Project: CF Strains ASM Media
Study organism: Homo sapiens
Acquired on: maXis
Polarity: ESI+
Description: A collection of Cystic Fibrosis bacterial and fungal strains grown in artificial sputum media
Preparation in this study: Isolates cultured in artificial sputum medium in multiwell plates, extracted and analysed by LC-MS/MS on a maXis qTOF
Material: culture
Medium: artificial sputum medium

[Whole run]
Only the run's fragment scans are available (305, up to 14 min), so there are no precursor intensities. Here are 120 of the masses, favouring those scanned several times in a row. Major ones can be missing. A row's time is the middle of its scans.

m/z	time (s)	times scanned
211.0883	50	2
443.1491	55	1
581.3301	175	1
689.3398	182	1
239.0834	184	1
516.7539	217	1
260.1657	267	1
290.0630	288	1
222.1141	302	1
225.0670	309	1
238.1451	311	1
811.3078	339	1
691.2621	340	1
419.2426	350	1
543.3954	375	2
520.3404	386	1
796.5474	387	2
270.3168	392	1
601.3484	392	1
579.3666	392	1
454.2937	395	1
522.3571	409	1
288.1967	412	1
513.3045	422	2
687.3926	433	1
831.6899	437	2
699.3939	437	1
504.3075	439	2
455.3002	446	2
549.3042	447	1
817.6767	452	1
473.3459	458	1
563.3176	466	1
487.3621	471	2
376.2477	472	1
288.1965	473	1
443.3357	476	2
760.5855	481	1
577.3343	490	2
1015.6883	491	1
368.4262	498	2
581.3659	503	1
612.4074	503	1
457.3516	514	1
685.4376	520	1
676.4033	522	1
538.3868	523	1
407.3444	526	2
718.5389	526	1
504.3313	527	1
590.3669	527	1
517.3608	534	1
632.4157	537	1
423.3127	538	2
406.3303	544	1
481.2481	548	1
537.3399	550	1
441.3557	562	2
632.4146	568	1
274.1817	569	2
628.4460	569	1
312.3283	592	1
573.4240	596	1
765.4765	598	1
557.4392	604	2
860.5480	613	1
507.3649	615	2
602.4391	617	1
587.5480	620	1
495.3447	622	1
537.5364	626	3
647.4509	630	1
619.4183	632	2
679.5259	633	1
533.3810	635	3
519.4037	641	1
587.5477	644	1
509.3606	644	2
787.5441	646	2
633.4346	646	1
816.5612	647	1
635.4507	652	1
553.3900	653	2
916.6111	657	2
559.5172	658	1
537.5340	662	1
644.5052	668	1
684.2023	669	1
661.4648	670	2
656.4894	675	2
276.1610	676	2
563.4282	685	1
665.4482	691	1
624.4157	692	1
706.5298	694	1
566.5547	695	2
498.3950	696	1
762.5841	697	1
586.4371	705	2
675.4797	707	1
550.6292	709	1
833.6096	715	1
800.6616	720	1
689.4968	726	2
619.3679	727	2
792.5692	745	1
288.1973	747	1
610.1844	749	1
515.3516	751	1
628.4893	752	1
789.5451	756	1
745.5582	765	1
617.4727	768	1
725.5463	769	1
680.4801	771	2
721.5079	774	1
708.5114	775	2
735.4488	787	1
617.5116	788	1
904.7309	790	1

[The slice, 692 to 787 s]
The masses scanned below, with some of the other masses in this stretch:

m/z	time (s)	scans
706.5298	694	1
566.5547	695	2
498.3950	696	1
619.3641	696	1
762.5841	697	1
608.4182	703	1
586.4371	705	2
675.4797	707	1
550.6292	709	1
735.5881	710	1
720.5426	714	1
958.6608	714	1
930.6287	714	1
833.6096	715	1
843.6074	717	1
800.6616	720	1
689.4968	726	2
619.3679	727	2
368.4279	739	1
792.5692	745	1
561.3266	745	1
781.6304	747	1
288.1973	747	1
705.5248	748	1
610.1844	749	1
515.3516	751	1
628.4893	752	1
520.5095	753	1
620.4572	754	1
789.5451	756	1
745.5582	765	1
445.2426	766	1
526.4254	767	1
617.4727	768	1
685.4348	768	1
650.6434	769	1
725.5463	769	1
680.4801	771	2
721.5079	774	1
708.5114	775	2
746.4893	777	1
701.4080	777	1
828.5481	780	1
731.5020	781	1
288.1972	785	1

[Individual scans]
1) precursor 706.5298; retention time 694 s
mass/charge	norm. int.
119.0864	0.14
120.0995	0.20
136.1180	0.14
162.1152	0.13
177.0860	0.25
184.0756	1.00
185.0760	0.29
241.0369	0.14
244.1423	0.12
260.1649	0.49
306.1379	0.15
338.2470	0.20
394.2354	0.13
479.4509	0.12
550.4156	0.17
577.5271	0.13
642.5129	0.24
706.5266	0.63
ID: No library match. No confident formula. Neutral losses: CH2O2 + H2O to 642.5129. Fragments with one fitting formula: 119.0864 C9H11+.

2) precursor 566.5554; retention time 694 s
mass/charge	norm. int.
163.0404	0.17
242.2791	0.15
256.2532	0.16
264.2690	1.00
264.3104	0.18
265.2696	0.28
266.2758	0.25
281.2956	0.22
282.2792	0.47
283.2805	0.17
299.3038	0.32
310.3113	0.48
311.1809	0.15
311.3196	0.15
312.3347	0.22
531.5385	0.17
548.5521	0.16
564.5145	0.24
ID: The ion is C36H72NO3+. This scan alone may not settle the call. Much of the strong signal is not assigned to this ion.

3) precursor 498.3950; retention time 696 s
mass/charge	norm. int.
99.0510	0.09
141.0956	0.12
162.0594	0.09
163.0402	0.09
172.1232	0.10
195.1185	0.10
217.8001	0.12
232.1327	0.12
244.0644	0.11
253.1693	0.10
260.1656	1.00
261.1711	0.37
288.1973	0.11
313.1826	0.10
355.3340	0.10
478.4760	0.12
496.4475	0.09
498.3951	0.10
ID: Tentative composition C32H52NO3+.
Peaks:
- 163.0402 C9H7O3+
- 195.1185 C15H15+
- 232.1327 C14H18NO2+
- 260.1656 C16H22NO2+
- 288.1973 C18H26NO2+
- 313.1826 C20H25O3+ (C12H27N lost)
- 355.3340 C26H43+ (C6H9NO3 lost)
- 498.3951 C32H52NO3+ precursor

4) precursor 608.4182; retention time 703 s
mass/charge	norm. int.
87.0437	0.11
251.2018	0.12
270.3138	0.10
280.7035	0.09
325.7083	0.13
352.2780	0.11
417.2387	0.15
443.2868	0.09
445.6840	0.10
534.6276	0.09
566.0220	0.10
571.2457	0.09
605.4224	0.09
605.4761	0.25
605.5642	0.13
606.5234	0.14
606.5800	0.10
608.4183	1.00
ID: Tentative composition C36H60NNaO3P+. This ion alone may not settle the call.

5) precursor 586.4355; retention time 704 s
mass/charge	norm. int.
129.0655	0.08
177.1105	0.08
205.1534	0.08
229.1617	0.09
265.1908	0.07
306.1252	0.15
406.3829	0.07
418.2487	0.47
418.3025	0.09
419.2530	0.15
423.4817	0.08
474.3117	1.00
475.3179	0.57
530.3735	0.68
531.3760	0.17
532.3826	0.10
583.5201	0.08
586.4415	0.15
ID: Ion C36H61NO3P+, likely [M+H]+ of C36H60NO3P; structure open. Likely class: Benzene and substituted derivatives.
Peaks:
- 265.1908 C13H30O3P+
- 418.2487 C24H37NO3P+ (C12H24 lost)
- 474.3117 C28H45NO3P+ (C8H16 lost)
- 530.3735 C32H53NO3P+ (C4H8 lost)
- 586.4415 C36H61NO3P+ precursor
Chance of each structure for C36H60NO3P [M+H]+:
- 11% CCCCN(CCCC)P(=O)(Oc1ccc(C(C)(C)C)cc1C(C)(C)C)Oc1ccc(C(C)(C)C)cc1C(C)(C)C (in silico)
- 3% CC(C)(C)c1cc(C(C)(C)C)c(OP(N)(=O)Oc2c(C(C)(C)C)cc(C(C)(C)C)cc2C(C)(C)C)c(C(C)(C)C)c1 (in silico)
- 86% none of these

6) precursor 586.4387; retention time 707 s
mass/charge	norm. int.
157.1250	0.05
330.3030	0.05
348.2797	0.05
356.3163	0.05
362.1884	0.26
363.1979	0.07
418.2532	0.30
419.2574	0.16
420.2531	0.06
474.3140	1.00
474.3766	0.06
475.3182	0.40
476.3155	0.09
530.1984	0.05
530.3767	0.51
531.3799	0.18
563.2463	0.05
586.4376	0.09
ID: Ion C36H61NO3P+, likely [M+H]+ of C36H60NO3P; structure open. Likely class: Benzene and substituted derivatives.
Peaks:
- 362.1884 C20H29NO3P+
- 418.2532 C24H37NO3P+ (C12H24 lost)
- 474.3140 C28H45NO3P+ (C8H16 lost)
- 530.3767 C32H53NO3P+ (C4H8 lost)
- 586.4376 C36H61NO3P+ precursor
Chance of each structure for C36H60NO3P [M+H]+:
- 11% CCCCN(CCCC)P(=O)(Oc1ccc(C(C)(C)C)cc1C(C)(C)C)Oc1ccc(C(C)(C)C)cc1C(C)(C)C (in silico)
- 3% CC(C)(C)c1cc(C(C)(C)C)c(OP(N)(=O)Oc2c(C(C)(C)C)cc(C(C)(C)C)cc2C(C)(C)C)c(C(C)(C)C)c1 (in silico)
- 86% none of these

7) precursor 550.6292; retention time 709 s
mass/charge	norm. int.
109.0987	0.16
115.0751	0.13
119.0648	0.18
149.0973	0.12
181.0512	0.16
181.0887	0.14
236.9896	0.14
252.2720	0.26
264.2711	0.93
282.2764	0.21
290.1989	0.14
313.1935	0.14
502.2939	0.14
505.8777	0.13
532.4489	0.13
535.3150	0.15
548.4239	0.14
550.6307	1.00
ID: Tentative composition C38H80N+. Much of the strong signal is not assigned to this ion.

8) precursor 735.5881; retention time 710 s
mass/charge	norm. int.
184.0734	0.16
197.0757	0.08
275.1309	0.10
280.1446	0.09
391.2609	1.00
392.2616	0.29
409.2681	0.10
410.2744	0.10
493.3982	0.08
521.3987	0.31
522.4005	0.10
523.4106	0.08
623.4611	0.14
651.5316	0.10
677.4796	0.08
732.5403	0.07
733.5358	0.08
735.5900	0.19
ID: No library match. Candidate ion formulas, none certain: C43H79N2O7+ 0.10.

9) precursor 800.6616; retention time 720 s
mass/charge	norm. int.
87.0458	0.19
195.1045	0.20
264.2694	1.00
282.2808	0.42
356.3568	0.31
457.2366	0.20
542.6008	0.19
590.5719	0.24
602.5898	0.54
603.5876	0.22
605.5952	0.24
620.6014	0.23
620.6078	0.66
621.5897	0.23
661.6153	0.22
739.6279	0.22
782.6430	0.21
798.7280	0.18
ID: Probably HexCer 40:1;O3, C46H89NO9, as [M+H]+.

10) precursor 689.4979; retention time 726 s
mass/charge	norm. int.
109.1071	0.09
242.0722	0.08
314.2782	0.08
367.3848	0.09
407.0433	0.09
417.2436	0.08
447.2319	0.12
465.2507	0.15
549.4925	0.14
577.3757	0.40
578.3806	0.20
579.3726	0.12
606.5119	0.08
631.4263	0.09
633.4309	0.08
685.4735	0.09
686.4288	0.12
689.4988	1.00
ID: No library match. No confident formula. Neutral losses: C4H8 to 633.4309.

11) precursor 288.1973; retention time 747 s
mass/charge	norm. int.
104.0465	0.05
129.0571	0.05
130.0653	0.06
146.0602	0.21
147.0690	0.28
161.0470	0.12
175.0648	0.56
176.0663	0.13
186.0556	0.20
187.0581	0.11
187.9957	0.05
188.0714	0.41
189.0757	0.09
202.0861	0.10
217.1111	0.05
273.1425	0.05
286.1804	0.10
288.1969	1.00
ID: The ion is C18H26NO2+.

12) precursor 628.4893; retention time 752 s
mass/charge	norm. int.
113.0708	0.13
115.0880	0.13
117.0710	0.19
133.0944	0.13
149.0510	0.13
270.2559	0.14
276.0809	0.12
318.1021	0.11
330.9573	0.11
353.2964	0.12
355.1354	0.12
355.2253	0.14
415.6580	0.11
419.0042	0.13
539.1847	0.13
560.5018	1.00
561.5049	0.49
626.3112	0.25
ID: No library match. No confident formula. Fragments with one fitting formula: 117.0710 C9H9+, 113.0708 C5H9N2O+.

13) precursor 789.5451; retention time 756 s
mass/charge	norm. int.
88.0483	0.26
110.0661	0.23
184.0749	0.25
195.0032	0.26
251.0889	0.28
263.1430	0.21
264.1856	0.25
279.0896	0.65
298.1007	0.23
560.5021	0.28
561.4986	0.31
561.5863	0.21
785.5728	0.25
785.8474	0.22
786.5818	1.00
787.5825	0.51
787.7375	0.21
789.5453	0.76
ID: Tentative composition C46H78O8P+. This ion alone may not settle the call. Much of the strong signal is not assigned to this ion.

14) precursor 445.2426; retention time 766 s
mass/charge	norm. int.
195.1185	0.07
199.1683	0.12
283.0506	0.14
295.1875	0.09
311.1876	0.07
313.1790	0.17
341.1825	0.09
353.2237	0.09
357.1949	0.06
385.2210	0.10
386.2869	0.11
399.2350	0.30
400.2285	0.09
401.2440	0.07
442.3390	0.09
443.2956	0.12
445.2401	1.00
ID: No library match. No confident formula. Neutral losses: CH2O2 to 399.2350, C2H4O2 to 385.2210.

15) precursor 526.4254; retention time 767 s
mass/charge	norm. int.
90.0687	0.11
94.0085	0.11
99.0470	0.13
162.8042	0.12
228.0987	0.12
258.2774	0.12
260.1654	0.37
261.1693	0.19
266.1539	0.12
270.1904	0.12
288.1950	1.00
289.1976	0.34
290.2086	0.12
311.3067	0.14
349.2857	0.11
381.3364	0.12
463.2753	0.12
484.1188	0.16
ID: Tentative composition C34H56NO3+.
Peaks:
- 258.2774 C16H36NO+
- 260.1654 C16H22NO2+
- 266.1539 C18H20NO+
- 288.1950 C18H26NO2+
- 381.3364 C24H45O3+ (C10H11N lost)

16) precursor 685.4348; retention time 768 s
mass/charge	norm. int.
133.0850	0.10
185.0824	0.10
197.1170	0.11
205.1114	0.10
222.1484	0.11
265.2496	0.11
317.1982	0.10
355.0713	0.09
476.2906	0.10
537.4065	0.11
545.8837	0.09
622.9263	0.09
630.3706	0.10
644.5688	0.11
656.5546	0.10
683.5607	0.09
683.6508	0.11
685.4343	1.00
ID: The ion is C42H63NaO4P+. This ion alone may not settle the call.

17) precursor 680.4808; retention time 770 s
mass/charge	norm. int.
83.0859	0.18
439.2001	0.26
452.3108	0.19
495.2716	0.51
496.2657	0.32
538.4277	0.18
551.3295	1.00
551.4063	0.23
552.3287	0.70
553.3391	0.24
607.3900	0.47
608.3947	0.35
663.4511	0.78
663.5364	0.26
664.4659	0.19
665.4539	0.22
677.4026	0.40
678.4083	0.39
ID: Tentative composition C42H67NO4P+. This scan alone may not settle the call.

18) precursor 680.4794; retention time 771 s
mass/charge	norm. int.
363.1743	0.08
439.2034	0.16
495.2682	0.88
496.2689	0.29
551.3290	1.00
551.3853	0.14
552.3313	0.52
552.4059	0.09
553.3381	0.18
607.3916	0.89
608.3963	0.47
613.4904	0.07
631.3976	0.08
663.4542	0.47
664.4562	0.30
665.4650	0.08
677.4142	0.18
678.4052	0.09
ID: [M+NH4]+ of C42H63O4P, probably Tris(2,4-di-tert-butylphenyl)phosphate, CC(C)(C)c1ccc(OP(=O)(Oc2ccc(C(C)(C)C)cc2C(C)(C)C)Oc2ccc(C(C)(C)C)cc2C(C)(C)C)c(C(C)(C)C)c1. Likely class: Organic phosphoric acids and derivatives.
Peaks:
- 439.2034 C26H32O4P+
- 495.2682 C30H40O4P+ (C12H27N lost)
- 551.3290 C34H48O4P+ (C8H19N lost)
- 607.3916 C38H56O4P+ (C4H11N lost)
- 663.4542 C42H64O4P+ (NH3 lost)
Chance of each structure for C42H63O4P [M+NH4]+:
- 77% Tris(2,4-di-tert-butylphenyl)phosphate, CC(C)(C)c1ccc(OP(=O)(Oc2ccc(C(C)(C)C)cc2C(C)(C)C)Oc2ccc(C(C)(C)C)cc2C(C)(C)C)c(C(C)(C)C)c1
- 23% none of these

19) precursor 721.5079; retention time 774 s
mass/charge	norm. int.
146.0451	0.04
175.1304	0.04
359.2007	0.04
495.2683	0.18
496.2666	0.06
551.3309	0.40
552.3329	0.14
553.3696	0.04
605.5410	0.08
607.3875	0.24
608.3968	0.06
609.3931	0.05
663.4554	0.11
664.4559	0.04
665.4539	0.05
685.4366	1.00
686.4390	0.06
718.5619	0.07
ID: Tentative composition C44H70N2O4P+. This ion alone may not settle the call.
Peaks:
- 495.2683 C30H40O4P+
- 551.3309 C34H48O4P+ (C10H22N2 lost)
- 605.5410 C41H69N2O+ (C3HO3P lost)
- 607.3875 C38H56O4P+ (C6H14N2 lost)
- 663.4554 C42H64O4P+ (C2H6N2 lost)

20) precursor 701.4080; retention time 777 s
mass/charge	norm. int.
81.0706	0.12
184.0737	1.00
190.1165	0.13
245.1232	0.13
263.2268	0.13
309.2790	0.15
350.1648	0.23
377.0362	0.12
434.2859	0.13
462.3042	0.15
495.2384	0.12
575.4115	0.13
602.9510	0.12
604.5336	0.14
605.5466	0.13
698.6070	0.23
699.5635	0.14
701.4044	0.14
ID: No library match. Candidate ion formulas, none certain: C41H54FN4O5+ 0.29. Fragments with one fitting formula: 81.0706 C6H9+.

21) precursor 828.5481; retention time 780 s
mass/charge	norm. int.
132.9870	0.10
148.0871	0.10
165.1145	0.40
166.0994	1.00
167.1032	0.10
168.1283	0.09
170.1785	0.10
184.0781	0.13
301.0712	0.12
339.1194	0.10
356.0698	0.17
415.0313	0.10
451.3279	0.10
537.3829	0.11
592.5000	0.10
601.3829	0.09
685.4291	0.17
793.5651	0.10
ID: A weak lead: PC 40:8;O, C48H80NO9P, [M+H-H2O]+. This scan alone may not settle the call.
Peaks:
- 601.3829 C32H58O8P+

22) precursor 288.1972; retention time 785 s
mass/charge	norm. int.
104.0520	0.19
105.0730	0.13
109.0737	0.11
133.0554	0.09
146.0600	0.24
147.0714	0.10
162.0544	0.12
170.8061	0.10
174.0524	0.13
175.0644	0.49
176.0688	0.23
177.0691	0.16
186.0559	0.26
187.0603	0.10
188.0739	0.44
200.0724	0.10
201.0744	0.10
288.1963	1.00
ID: Tentative composition C18H26NO2+.

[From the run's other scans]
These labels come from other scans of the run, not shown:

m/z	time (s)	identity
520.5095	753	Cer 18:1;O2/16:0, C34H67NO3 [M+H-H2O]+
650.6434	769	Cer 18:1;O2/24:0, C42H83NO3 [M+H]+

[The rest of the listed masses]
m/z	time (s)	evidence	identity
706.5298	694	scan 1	unknown
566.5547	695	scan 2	probably C36H72NO3+ (the spectrum may be mixed)
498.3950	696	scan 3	tentatively C32H52NO3+
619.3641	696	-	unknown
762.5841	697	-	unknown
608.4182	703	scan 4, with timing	probably [M+Na]+ of the molecule that gives 586.4371 (C36H60NO3P)
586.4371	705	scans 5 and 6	probably C36H60NO3P [M+H]+
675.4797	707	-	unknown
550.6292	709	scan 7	tentatively C38H80N+ (the spectrum may be mixed)
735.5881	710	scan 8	unknown
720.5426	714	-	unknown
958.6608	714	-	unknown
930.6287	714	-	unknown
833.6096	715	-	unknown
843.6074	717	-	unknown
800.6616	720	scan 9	likely HexCer 40:1;O3, C46H89NO9 [M+H]+
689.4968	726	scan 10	unknown
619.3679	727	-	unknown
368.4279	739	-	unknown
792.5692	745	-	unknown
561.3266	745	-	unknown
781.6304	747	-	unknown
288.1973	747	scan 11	probably C18H26NO2+
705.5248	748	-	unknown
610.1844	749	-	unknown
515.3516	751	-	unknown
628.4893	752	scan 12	unknown
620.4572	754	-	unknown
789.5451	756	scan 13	tentatively C46H78O8P+ (the spectrum may be mixed)
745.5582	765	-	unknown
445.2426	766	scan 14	unknown
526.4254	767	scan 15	tentatively C34H56NO3+
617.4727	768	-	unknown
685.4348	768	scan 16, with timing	probably [M+Na]+ of the molecule that gives 680.4801 (likely Tris(2,4-di-tert-butylphenyl)phosphate), usually a lab contaminant
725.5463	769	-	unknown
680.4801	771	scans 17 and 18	likely Tris(2,4-di-tert-butylphenyl)phosphate, C42H63O4P [M+NH4]+, usually a lab contaminant
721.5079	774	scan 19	tentatively C44H70N2O4P+
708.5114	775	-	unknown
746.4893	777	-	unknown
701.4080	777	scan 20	unknown
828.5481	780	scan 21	tentatively PC 40:8;O, C48H80NO9P [M+H-H2O]+
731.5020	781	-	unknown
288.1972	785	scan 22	tentatively C18H26NO2+

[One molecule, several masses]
- At 705 s, 2 masses probably come from one molecule, C36H60NO3P: 586.4371 [M+H]+ and 608.4182 [M+Na]+.
- At 771 s, 2 masses probably come from one molecule, likely Tris(2,4-di-tert-butylphenyl)phosphate (C42H63O4P), usually a lab contaminant: 680.4801 [M+NH4]+ and 685.4348 [M+Na]+.